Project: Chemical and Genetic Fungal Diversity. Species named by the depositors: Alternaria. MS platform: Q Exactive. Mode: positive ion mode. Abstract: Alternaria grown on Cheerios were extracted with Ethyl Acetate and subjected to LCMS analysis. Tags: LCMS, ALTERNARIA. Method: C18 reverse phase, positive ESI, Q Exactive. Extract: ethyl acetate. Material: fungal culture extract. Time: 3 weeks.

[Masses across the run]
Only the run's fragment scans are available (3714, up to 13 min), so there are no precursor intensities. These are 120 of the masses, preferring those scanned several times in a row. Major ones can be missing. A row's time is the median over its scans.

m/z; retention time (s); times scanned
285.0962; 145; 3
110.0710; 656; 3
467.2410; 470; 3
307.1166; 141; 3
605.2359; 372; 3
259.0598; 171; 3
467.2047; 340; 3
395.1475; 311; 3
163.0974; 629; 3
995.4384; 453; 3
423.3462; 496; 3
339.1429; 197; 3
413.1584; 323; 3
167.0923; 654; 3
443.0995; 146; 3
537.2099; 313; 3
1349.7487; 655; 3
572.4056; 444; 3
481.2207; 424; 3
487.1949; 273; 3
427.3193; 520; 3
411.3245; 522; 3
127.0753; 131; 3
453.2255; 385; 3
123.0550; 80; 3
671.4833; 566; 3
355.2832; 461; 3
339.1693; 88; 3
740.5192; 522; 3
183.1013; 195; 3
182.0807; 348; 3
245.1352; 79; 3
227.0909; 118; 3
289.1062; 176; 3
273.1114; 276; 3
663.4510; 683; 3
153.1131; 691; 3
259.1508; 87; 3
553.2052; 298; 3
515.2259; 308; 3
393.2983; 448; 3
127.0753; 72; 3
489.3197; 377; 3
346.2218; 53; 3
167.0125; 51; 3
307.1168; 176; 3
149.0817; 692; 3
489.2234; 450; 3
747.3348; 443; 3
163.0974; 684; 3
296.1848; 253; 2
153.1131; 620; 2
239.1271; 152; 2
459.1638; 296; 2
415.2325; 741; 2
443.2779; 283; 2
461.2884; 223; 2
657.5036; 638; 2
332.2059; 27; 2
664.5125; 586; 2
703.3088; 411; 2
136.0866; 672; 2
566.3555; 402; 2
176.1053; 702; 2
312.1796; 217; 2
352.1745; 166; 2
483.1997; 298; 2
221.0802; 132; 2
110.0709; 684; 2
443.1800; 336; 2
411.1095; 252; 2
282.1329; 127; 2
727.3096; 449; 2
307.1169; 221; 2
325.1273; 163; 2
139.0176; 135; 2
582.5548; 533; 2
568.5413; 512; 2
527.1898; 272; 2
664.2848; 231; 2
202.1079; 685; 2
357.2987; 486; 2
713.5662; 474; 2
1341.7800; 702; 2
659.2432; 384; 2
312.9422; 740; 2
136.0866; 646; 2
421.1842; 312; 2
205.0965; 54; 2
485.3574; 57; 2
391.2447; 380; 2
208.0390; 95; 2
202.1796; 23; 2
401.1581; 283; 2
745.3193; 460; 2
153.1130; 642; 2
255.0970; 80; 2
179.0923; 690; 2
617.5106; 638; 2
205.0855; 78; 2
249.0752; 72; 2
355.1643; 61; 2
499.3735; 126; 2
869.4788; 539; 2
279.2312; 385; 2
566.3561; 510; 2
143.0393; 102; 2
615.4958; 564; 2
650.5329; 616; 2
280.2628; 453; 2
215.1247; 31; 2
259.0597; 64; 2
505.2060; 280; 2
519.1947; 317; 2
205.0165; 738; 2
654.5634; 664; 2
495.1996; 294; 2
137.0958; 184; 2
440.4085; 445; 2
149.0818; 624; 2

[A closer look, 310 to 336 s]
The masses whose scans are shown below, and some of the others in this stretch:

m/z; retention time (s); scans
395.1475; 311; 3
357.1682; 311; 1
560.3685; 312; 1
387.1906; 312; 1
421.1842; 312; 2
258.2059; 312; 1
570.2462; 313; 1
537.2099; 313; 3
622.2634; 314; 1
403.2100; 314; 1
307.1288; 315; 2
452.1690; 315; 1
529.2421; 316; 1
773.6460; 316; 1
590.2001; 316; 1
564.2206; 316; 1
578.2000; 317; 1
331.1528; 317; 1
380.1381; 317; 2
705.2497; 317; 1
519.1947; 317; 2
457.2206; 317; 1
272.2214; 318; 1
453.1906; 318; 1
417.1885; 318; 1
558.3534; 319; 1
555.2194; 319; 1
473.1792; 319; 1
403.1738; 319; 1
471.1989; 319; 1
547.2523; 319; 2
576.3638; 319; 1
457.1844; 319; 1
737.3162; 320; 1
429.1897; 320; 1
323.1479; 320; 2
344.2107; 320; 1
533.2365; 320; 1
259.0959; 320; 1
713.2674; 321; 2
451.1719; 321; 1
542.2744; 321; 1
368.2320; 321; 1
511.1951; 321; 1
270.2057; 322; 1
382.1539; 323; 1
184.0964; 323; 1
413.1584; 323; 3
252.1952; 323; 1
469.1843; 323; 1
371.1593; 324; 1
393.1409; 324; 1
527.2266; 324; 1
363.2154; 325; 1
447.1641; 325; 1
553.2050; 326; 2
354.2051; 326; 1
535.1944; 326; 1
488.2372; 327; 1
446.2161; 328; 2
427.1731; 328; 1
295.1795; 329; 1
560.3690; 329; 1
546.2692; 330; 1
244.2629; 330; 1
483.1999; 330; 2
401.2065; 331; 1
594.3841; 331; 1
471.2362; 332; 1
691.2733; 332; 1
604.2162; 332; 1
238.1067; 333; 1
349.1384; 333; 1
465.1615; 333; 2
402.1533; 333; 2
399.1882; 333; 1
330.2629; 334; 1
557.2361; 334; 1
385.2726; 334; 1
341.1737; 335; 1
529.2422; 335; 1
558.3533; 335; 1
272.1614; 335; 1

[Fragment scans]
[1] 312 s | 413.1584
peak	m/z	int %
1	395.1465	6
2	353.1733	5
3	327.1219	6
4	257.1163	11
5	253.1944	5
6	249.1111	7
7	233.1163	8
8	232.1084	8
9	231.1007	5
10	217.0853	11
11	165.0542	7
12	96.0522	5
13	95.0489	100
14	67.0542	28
The ion is C23H25O7+. Estimated probability 0.99.
Fragment ions:
- 67.0542: C5H7+
- 95.0489: C6H7O+
- 165.0542: C9H9O3+
- 217.0853: C13H13O3+
- 231.1007: C14H15O3+
- 233.1163: C14H17O3+
- 249.1111: C14H17O4+
- 257.1163: C16H17O3+
- 327.1219: C19H19O5+ (loss of C4H6O2)
- 395.1465: C23H23O6+ (loss of H2O)

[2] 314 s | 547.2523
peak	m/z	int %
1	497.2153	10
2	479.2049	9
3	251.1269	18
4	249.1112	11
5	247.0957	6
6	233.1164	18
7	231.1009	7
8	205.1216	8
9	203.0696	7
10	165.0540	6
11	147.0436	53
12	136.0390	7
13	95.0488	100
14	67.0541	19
Ion C29H39O10+, likely [M+H]+ of C29H38O10; structure open. Estimated probability 0.94.
Fragment ions:
- 67.0541: C5H7+
- 95.0488: C6H7O+
- 147.0436: C9H7O2+
- 165.0540: C9H9O3+
- 203.0696: C12H11O3+
- 205.1216: C13H17O2+
- 231.1009: C14H15O3+
- 233.1164: C14H17O3+
- 247.0957: C14H15O4+
- 249.1112: C14H17O4+
- 251.1269: C14H19O4+
- 479.2049: C28H31O7+
- 497.2153: C28H33O8+

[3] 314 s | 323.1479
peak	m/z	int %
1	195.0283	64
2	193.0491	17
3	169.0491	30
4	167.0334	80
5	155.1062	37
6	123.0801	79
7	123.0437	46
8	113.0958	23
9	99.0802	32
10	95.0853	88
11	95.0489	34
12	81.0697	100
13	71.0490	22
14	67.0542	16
Tentatively COC1CCCC(C)OC(=O)Cc2cc(O)cc(O)c2C(=O)C1 (C17H22O6, [M+H]+). Estimated probability 0.58.
Fragment ions:
- 67.0542: C5H7+
- 71.0490: C4H7O+
- 81.0697: C6H9+
- 95.0489: C6H7O+
- 95.0853: C7H11+
- 99.0802: C6H11O+
- 113.0958: C7H13O+
- 123.0437: C7H7O2+
- 123.0801: C8H11O+
- 155.1062: C9H15O2+
- 167.0334: C8H7O4+
- 169.0491: C8H9O4+
- 193.0491: C10H9O4+
- 195.0283: C9H7O5+
Candidates for C17H22O6 [M+H]+, with the chance of each:
- COC1CCCC(C)OC(=O)Cc2cc(O)cc(O)c2C(=O)C1 (0.58)
- COC1CCC(=O)c2c(O)cc(O)cc2CC(=O)OC(C)CC1 (0.05)
- none of these (0.37)

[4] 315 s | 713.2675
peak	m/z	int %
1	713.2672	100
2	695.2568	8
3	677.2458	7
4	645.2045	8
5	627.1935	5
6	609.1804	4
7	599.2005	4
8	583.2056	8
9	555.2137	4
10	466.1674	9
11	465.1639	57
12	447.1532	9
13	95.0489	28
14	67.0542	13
Precursor loses H2O to 695.2568, 2 H2O to 677.2458, C5H8 to 645.2045. Low-mass fragments fit 95.0489 C6H7O+, 67.0542 C5H7+. No confident formula. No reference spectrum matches.

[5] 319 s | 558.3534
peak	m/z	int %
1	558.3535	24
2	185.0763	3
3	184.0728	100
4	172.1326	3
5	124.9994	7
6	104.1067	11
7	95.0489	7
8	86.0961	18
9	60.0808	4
[M+H]+ of LPC 21:4, C29H52NO7P (rule-based lipid annotation).
Fragment ions:
- 60.0808: C3H10N+
- 86.0961: C5H12N+
- 95.0489: C6H7O+
- 104.1067: C5H14NO+
- 124.9994: C2H6O4P+
- 184.0728: C5H15NO4P+
- 558.3535: precursor

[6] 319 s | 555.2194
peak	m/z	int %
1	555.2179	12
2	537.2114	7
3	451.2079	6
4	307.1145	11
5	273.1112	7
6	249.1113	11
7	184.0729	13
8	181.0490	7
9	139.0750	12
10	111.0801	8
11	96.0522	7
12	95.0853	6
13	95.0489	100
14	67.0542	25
Ion formula probably C28H36NaO10+. Another ion of the same compound would help confirm this. Estimated probability 0.80.
Fragment ions:
- 67.0542: C5H7+
- 95.0489: C6H7O+
- 95.0853: C7H11+
- 111.0801: C7H11O+
- 139.0750: C8H11O2+
- 181.0490: C9H9O4+
- 249.1113: C14H17O4+
- 273.1112: C16H17O4+
- 307.1145: C14H20NaO6+
- 451.2079: C25H32NaO6+
- 555.2179: precursor

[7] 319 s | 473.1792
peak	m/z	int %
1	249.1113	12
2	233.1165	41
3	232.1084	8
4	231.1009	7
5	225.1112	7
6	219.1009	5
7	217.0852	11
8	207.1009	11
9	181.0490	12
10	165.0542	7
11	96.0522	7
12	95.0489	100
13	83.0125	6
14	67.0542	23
Ion formula probably C25H29O9+. Estimated probability 0.86.
Fragment ions:
- 67.0542: C5H7+
- 83.0125: C4H3O2+
- 95.0489: C6H7O+
- 165.0542: C9H9O3+
- 181.0490: C9H9O4+
- 207.1009: C12H15O3+
- 217.0852: C13H13O3+
- 219.1009: C13H15O3+
- 225.1112: C12H17O4+
- 231.1009: C14H15O3+
- 233.1165: C14H17O3+
- 249.1113: C14H17O4+

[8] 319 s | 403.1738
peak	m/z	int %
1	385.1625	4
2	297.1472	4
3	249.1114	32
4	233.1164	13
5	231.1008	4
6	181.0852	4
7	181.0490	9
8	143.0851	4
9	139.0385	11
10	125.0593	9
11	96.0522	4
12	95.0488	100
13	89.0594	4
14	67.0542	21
Ion C22H27O7+, likely [M+H]+ of C22H26O7; structure open. Estimated probability 0.89.
Fragment ions:
- 67.0542: C5H7+
- 95.0488: C6H7O+
- 125.0593: C7H9O2+
- 139.0385: C7H7O3+
- 181.0490: C9H9O4+
- 181.0852: C10H13O3+
- 231.1008: C14H15O3+
- 233.1164: C14H17O3+
- 249.1114: C14H17O4+
- 297.1472: C19H21O3+
- 385.1625: C22H25O6+ (loss of H2O)

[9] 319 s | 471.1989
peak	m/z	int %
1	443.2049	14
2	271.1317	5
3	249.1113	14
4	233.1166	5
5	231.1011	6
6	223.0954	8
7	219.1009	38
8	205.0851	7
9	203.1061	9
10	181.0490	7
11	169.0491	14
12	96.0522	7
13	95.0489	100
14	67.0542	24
Ion formula probably C26H31O8+. This spectrum alone may not be enough to confirm it. Estimated probability 0.63.
Fragment ions:
- 67.0542: C5H7+
- 95.0489: C6H7O+
- 169.0491: C8H9O4+
- 181.0490: C9H9O4+
- 203.1061: C13H15O2+
- 205.0851: C12H13O3+
- 219.1009: C13H15O3+
- 223.0954: C12H15O4+
- 231.1011: C14H15O3+
- 233.1166: C14H17O3+
- 249.1113: C14H17O4+
- 271.1317: C17H19O3+
- 443.2049: C25H31O7+ (loss of CO)

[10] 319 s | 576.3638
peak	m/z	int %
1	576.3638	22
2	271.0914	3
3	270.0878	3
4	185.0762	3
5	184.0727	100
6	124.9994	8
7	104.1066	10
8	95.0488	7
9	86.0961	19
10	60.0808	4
The ion is C29H55NO8P+. Estimated probability 1.00. Class: Glycerophospholipids.
Fragment ions:
- 60.0808: C3H10N+
- 86.0961: C5H12N+
- 95.0488: C6H7O+
- 104.1066: C5H14NO+
- 124.9994: C2H6O4P+
- 184.0727: C5H15NO4P+
- 576.3638: precursor

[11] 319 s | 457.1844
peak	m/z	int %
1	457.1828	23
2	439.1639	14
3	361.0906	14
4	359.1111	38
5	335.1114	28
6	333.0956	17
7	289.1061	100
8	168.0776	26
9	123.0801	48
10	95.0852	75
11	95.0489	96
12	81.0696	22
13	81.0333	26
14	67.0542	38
The ion is C25H29O8+. Estimated probability 0.99.
Fragment ions:
- 67.0542: C5H7+
- 81.0333: C5H5O+
- 81.0696: C6H9+
- 95.0489: C6H7O+
- 95.0852: C7H11+
- 123.0801: C8H11O+
- 168.0776: C9H12O3+•
- 289.1061: C16H17O5+
- 333.0956: C17H17O7+
- 335.1114: C17H19O7+
- 359.1111: C19H19O7+ (loss of C6H10O)
- 361.0906: C18H17O8+ (loss of C7H12)
- 457.1828: precursor

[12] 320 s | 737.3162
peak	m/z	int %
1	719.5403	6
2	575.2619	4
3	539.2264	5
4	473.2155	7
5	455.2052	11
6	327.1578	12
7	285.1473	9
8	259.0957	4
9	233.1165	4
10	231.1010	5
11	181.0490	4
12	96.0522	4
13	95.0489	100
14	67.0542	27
Low-mass fragments fit 95.0489 C6H7O+, 67.0542 C5H7+. Tentative formulas, best first: C40H49O13+, score 0.19. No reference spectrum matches.

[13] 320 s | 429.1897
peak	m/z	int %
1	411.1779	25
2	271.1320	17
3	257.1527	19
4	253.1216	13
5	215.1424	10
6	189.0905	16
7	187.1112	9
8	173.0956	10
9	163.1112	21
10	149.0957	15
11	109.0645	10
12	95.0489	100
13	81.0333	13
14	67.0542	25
The ion is C24H29O7+. Estimated probability 0.99.
Fragment ions:
- 67.0542: C5H7+
- 81.0333: C5H5O+
- 95.0489: C6H7O+
- 109.0645: C7H9O+
- 149.0957: C10H13O+
- 163.1112: C11H15O+
- 173.0956: C12H13O+
- 187.1112: C13H15O+
- 189.0905: C12H13O2+
- 215.1424: C15H19O+
- 253.1216: C17H17O2+
- 257.1527: C17H21O2+
- 271.1320: C17H19O3+
- 411.1779: C24H27O6+ (loss of H2O)

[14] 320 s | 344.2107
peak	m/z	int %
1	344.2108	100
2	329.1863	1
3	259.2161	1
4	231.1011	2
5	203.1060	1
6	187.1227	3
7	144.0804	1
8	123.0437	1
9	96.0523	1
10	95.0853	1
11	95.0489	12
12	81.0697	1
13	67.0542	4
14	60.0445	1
Low-mass fragments fit 144.0804 C10H10N+, 123.0437 C7H7O2+, 95.0853 C7H11+, 95.0489 C6H7O+, 81.0697 C6H9+, 67.0542 C5H7+, 60.0445 C2H6NO+. No confident formula. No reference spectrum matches.

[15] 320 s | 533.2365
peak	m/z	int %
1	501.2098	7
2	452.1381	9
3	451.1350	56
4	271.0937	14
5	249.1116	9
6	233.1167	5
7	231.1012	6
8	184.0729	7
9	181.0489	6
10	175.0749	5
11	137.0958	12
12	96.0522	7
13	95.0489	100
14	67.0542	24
Ion formula probably C28H37O10+. Estimated probability 0.84.
Fragment ions:
- 67.0542: C5H7+
- 95.0489: C6H7O+
- 137.0958: C9H13O+
- 175.0749: C11H11O2+
- 181.0489: C9H9O4+
- 231.1012: C14H15O3+
- 233.1167: C14H17O3+
- 249.1116: C14H17O4+
- 501.2098: C27H33O9+ (loss of CH4O)

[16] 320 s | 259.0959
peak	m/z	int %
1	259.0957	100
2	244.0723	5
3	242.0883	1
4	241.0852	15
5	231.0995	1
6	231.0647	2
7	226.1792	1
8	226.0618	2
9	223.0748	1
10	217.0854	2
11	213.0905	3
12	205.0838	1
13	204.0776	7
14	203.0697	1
Ion C15H15O4+, likely [M+H]+ of C15H14O4; structure open. Estimated probability 0.86.
Fragment ions:
- 203.0697: C12H11O3+ (loss of C3H4O)
- 204.0776: C12H12O3+•
- 213.0905: C14H13O2+ (loss of CH2O2)
- 217.0854: C13H13O3+ (loss of C2H2O)
- 223.0748: C15H11O2+ (loss of 2 H2O)
- 226.0618: C14H10O3+•
- 231.0647: C13H11O4+ (loss of C2H4)
- 241.0852: C15H13O3+ (loss of H2O)
- 244.0723: C14H12O4+•
- 259.0957: precursor

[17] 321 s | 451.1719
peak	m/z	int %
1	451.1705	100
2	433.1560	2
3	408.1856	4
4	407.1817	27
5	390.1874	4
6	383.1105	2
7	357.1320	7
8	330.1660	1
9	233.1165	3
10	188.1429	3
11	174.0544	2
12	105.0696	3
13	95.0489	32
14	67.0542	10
Ion C24H28NaO7+, likely [M+Na]+ of C24H28O7; structure open. Another ion of the same compound would help confirm this. Estimated probability 0.77.
Fragment ions:
- 67.0542: C5H7+
- 95.0489: C6H7O+
- 105.0696: C8H9+
- 233.1165: C14H17O3+
- 357.1320: C20H21O6+ (loss of C4H7NaO)
- 407.1817: C23H28NaO5+ (loss of CO2)
- 451.1705: precursor

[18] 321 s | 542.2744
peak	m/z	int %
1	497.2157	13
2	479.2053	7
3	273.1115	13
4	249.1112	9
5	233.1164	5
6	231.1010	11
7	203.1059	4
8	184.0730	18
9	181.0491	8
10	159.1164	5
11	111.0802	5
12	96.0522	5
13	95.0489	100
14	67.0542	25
Ion formula probably C30H40NO8+. This scan alone may not settle the call. Estimated probability 0.86.
Fragment ions:
- 67.0542: C5H7+
- 95.0489: C6H7O+
- 111.0802: C7H11O+
- 159.1164: C12H15+
- 181.0491: C9H9O4+
- 203.1059: C13H15O2+
- 231.1010: C14H15O3+
- 233.1164: C14H17O3+
- 249.1112: C14H17O4+
- 273.1115: C16H17O4+
- 479.2053: C28H31O7+
- 497.2157: C28H33O8+ (loss of C2H7N)

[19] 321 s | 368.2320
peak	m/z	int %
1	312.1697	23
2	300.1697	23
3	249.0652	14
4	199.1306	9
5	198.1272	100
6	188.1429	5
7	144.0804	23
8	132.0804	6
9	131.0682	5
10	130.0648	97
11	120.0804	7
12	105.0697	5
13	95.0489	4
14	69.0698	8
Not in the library, but it fragments like Tryprostatin B (CC(C)=CCc1[nH]c2ccccc2c1CC1NC(=O)C2CCCN2C1=O) offset by +16.0313 = +CH4. (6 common, 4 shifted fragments) Likely C22H29N3O2, observed as [M+H]+. The scaffold is a hypothesis.
Fragment ions:
- 69.0698: C5H9+
- 130.0648: C9H8N+
- 198.1272: C14H16N+
- 300.1697: C17H22N3O2+ (loss of C5H8)
- 312.1697: C18H22N3O2+ (loss of C4H8)

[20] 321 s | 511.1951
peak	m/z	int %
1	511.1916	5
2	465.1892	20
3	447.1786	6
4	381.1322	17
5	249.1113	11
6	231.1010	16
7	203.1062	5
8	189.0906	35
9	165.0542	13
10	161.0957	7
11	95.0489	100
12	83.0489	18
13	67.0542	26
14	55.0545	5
The ion is C28H31O9+. Estimated probability 0.99.
Fragment ions:
- 55.0545: C4H7+
- 67.0542: C5H7+
- 83.0489: C5H7O+
- 95.0489: C6H7O+
- 161.0957: C11H13O+
- 165.0542: C9H9O3+
- 189.0906: C12H13O2+
- 203.1062: C13H15O2+
- 231.1010: C14H15O3+
- 249.1113: C14H17O4+
- 381.1322: C22H21O6+
- 447.1786: C27H27O6+ (loss of CH2O2 + H2O)
- 465.1892: C27H29O7+ (loss of CH2O2)
- 511.1916: precursor

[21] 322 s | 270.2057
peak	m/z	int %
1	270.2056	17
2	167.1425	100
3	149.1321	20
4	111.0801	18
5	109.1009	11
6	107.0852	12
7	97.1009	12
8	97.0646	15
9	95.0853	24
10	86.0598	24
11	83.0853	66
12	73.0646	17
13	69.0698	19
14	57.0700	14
The ion is C15H28NO3+. Estimated probability 0.96.
Fragment ions:
- 57.0700: C4H9+
- 69.0698: C5H9+
- 73.0646: C4H9O+
- 83.0853: C6H11+
- 86.0598: C4H8NO+
- 95.0853: C7H11+
- 97.0646: C6H9O+
- 97.1009: C7H13+
- 107.0852: C8H11+
- 109.1009: C8H13+
- 111.0801: C7H11O+
- 149.1321: C11H17+
- 167.1425: C11H19O+
- 270.2056: precursor

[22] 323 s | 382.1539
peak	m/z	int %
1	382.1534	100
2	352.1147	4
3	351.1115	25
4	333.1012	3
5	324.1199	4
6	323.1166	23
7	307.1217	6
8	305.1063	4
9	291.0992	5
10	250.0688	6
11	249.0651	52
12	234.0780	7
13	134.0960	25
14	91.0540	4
Formula C24H19N3O2, ion [M+H]+. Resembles Benzomalvin-A (CN1C(=O)c2ccccc2-n2c(nc3ccccc3c2=O)C1Cc1ccccc1) but not peak for peak; possibly an isomer. (Organoheterocyclic compounds / Pyrimidodiazepines).
Fragment ions:
- 134.0960: C9H12N+
- 234.0780: C15H10N2O+•
- 249.0651: C15H9N2O2+
- 291.0992: C17H13N3O2+•
- 305.1063: C22H13N2+ (loss of C2H7NO2)
- 307.1217: C22H15N2+ (loss of C2H5NO2)
- 323.1166: C22H15N2O+ (loss of C2H5NO)
- 333.1012: C23H13N2O+
- 351.1115: C23H15N2O2+ (loss of CH5N)
- 382.1534: precursor

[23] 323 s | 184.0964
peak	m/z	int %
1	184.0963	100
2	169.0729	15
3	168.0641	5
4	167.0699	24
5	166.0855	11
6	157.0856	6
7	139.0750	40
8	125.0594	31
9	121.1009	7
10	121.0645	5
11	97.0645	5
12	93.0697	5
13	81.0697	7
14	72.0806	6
The ion is C9H14NO3+. Estimated probability 1.00.
Fragment ions:
- 72.0806: C4H10N+
- 81.0697: C6H9+
- 93.0697: C7H9+ (loss of C2H5NO3)
- 97.0645: C6H9O+ (loss of C3H5NO2)
- 121.0645: C8H9O+ (loss of CH5NO2)
- 125.0594: C7H9O2+ (loss of C2H5NO)
- 139.0750: C8H11O2+ (loss of CH3NO)
- 157.0856: C8H13O3+ (loss of HCN)
- 166.0855: C9H12NO2+ (loss of H2O)
- 167.0699: C9H11O3+ (loss of NH3)
- 168.0641: C8H10NO3+ (loss of CH4)
- 169.0729: C8H11NO3+•
- 184.0963: precursor

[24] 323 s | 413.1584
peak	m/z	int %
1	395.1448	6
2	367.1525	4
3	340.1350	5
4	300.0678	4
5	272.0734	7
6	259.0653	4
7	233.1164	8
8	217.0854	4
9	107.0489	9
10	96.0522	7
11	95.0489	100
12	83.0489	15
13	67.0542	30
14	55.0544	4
Ion C23H25O7+, likely [M+H]+ of C23H24O7; structure open. Estimated probability 0.74.
Fragment ions:
- 55.0544: C4H7+
- 67.0542: C5H7+
- 83.0489: C5H7O+
- 95.0489: C6H7O+
- 107.0489: C7H7O+
- 217.0854: C13H13O3+
- 233.1164: C14H17O3+

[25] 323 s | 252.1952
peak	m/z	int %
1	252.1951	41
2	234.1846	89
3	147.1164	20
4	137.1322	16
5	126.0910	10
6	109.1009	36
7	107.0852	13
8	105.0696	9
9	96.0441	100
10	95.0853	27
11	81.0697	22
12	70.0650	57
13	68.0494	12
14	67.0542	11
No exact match. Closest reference: *N1C=CCC1 with * = one 11:1;O3 acyl chain ([M+H-H2O]+ 266.1751), shifted by -13.9793 (+H2 -O). (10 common, 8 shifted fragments) That gives C15H26NO2+. Treat the relationship as a lead only.
Fragment ions:
- 67.0542: C5H7+
- 68.0494: C4H6N+
- 70.0650: C4H8N+
- 81.0697: C6H9+
- 95.0853: C7H11+
- 96.0441: C5H6NO+
- 105.0696: C8H9+
- 109.1009: C8H13+
- 126.0910: C7H12NO+
- 137.1322: C10H17+
- 234.1846: C15H24NO+ (loss of H2O)
- 252.1951: precursor

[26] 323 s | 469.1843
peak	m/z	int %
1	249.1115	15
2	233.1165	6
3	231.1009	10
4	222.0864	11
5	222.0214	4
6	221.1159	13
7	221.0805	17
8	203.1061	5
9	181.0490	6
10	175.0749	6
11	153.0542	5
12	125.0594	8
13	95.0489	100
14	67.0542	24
Ion C26H29O8+, likely [M+H]+ of C26H28O8; structure open. Estimated probability 0.75.
Fragment ions:
- 67.0542: C5H7+
- 95.0489: C6H7O+
- 125.0594: C7H9O2+
- 153.0542: C8H9O3+
- 175.0749: C11H11O2+
- 181.0490: C9H9O4+
- 203.1061: C13H15O2+
- 221.0805: C12H13O4+
- 221.1159: C13H17O3+
- 231.1009: C14H15O3+
- 233.1165: C14H17O3+
- 249.1115: C14H17O4+

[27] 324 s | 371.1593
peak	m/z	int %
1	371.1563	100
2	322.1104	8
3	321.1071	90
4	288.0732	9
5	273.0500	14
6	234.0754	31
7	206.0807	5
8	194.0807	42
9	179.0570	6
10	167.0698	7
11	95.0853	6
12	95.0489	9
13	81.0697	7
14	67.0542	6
Low-mass fragments fit 95.0853 C7H11+, 95.0489 C6H7O+, 81.0697 C6H9+, 67.0542 C5H7+. No confident formula. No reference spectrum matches.

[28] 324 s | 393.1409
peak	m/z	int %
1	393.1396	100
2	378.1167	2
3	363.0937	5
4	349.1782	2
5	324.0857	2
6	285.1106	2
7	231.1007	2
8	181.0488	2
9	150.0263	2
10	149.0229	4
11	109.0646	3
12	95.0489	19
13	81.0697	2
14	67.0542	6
Ion C20H22N2NaO5+, likely [M+Na]+ of C20H22N2O5; structure open. Estimated probability 0.78.
Fragment ions:
- 67.0542: C5H7+
- 81.0697: C6H9+
- 95.0489: C6H7O+
- 109.0646: C7H9O+
- 149.0229: C8H5O3+
- 181.0488: C9H9O4+
- 231.1007: C14H15O3+
- 285.1106: C17H17O4+
- 324.0857: C18H14NO5+
- 363.0937: C18H16N2NaO5+ (loss of C2H6)
- 378.1167: C19H19N2NaO5+•
- 393.1396: precursor

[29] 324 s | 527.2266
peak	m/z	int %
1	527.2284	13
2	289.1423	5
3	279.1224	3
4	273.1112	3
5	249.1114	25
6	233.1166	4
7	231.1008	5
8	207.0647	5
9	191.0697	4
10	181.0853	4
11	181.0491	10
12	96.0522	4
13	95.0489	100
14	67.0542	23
The ion is C29H35O9+. Estimated probability 0.98.
Fragment ions:
- 67.0542: C5H7+
- 95.0489: C6H7O+
- 181.0491: C9H9O4+
- 181.0853: C10H13O3+
- 191.0697: C11H11O3+
- 207.0647: C11H11O4+
- 231.1008: C14H15O3+
- 233.1166: C14H17O3+
- 249.1114: C14H17O4+
- 289.1423: C17H21O4+
- 527.2284: precursor

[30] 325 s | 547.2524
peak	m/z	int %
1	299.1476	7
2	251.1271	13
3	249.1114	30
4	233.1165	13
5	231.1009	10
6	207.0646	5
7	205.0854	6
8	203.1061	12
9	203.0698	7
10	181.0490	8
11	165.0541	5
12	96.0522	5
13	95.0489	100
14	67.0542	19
Ion C29H39O10+, likely [M+H]+ of C29H38O10; structure open. Estimated probability 0.92.
Fragment ions:
- 67.0542: C5H7+
- 95.0489: C6H7O+
- 165.0541: C9H9O3+
- 181.0490: C9H9O4+
- 203.0698: C12H11O3+
- 203.1061: C13H15O2+
- 205.0854: C12H13O3+
- 207.0646: C11H11O4+
- 231.1009: C14H15O3+
- 233.1165: C14H17O3+
- 249.1114: C14H17O4+
- 251.1271: C14H19O4+
- 299.1476: C15H23O6+

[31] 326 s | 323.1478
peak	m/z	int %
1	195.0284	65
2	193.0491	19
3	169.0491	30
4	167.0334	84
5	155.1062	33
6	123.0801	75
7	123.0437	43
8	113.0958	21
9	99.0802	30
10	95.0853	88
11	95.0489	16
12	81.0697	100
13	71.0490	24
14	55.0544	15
Tentatively COC1CCCC(C)OC(=O)Cc2cc(O)cc(O)c2C(=O)C1 (C17H22O6, [M+H]+). Estimated probability 0.58.
Fragment ions:
- 55.0544: C4H7+
- 71.0490: C4H7O+
- 81.0697: C6H9+
- 95.0489: C6H7O+
- 95.0853: C7H11+
- 99.0802: C6H11O+
- 113.0958: C7H13O+
- 123.0437: C7H7O2+
- 123.0801: C8H11O+
- 155.1062: C9H15O2+
- 167.0334: C8H7O4+
- 169.0491: C8H9O4+
- 193.0491: C10H9O4+
- 195.0284: C9H7O5+
Candidates for C17H22O6 [M+H]+, with the chance of each:
- COC1CCCC(C)OC(=O)Cc2cc(O)cc(O)c2C(=O)C1 (0.58)
- COC1CCC(=O)c2c(O)cc(O)cc2CC(=O)OC(C)CC1 (0.05)
- none of these (0.37)

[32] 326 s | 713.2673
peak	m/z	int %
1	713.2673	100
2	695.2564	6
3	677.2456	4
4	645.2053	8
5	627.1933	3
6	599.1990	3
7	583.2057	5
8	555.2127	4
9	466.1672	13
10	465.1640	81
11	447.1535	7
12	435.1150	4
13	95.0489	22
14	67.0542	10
Precursor loses C5H8 to 645.2053. Low-mass fragments fit 95.0489 C6H7O+, 67.0542 C5H7+. No confident formula. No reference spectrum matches.

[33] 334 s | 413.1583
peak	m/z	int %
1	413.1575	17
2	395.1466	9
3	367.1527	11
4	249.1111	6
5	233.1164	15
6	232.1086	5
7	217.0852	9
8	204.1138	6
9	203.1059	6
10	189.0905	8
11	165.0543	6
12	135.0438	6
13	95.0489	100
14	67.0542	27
Ion C23H25O7+, likely [M+H]+ of C23H24O7; structure open. Estimated probability 0.74.
Fragment ions:
- 67.0542: C5H7+
- 95.0489: C6H7O+
- 135.0438: C8H7O2+
- 165.0543: C9H9O3+
- 189.0905: C12H13O2+
- 203.1059: C13H15O2+
- 217.0852: C13H13O3+
- 233.1164: C14H17O3+
- 249.1111: C14H17O4+
- 367.1527: C22H23O5+ (loss of CH2O2)
- 395.1466: C23H23O6+ (loss of H2O)
- 413.1575: precursor

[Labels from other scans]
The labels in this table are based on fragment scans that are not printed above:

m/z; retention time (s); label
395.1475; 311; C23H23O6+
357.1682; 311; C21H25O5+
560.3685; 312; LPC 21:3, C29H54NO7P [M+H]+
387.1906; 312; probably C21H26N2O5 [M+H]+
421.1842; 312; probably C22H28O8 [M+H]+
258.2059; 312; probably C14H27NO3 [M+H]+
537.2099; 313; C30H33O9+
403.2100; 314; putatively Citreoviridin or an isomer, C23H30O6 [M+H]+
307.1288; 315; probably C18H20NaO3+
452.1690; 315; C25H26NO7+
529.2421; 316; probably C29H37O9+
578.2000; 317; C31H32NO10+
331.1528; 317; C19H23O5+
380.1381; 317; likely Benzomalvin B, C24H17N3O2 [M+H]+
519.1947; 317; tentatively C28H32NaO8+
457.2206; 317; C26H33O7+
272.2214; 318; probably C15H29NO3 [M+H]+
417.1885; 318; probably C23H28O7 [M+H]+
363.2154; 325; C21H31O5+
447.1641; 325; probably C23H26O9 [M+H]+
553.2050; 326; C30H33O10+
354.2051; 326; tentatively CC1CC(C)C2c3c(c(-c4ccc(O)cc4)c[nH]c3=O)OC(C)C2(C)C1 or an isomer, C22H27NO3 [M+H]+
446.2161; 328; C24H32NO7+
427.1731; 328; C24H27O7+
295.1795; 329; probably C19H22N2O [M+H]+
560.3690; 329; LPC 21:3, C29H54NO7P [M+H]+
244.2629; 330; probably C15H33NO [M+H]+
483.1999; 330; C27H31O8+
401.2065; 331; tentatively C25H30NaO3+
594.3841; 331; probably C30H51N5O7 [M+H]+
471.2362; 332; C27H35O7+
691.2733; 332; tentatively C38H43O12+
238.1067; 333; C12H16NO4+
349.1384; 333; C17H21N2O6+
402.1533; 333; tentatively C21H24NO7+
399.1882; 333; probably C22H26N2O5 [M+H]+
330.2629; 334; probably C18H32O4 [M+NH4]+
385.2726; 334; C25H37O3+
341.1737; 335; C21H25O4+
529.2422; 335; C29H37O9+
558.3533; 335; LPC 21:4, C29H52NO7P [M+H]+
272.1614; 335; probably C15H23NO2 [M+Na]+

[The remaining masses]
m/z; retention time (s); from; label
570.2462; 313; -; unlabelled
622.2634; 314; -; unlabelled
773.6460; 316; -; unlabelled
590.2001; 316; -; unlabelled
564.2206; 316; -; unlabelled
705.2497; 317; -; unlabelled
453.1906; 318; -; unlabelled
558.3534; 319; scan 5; LPC 21:4, C29H52NO7P [M+H]+
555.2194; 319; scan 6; tentatively C28H36NaO10+
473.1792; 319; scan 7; tentatively C25H29O9+
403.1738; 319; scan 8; probably C22H26O7 [M+H]+
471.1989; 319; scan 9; tentatively C26H31O8+
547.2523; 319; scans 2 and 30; probably C29H38O10 [M+H]+
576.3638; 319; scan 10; C29H55NO8P+
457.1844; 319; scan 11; C25H29O8+
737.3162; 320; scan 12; unlabelled
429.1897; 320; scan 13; C24H29O7+
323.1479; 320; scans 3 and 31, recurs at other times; tentatively COC1CCCC(C)OC(=O)Cc2cc(O)cc(O)c2C(=O)C1, C17H22O6 [M+H]+ (perhaps background, or a peak's tail)
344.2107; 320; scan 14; unlabelled
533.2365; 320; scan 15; tentatively C28H37O10+
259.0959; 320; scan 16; probably C15H14O4 [M+H]+
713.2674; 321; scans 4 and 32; unlabelled
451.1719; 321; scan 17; probably C24H28O7 [M+Na]+
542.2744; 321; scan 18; tentatively C30H40NO8+
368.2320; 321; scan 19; probably C22H29N3O2 [M+H]+
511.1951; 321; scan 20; C28H31O9+
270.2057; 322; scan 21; C15H28NO3+
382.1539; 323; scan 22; tentatively Benzomalvin-A or an isomer, C24H19N3O2 [M+H]+
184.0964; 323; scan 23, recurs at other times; C9H14NO3+ (perhaps background, or a peak's tail)
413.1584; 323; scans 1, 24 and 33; probably C23H24O7 [M+H]+
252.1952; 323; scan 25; C15H26NO2+
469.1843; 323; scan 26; probably C26H28O8 [M+H]+
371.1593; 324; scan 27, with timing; probably [M+H]+ of the molecule that gives 393.1409 (C20H22N2O5)
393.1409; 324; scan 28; probably C20H22N2O5 [M+Na]+
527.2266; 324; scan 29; C29H35O9+
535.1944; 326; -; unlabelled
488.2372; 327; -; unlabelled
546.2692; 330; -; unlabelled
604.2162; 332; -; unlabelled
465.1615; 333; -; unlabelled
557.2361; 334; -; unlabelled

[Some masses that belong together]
- At 324 s, 2 masses probably come from one molecule, C20H22N2O5: 393.1409 [M+Na]+ and 371.1593 [M+H]+.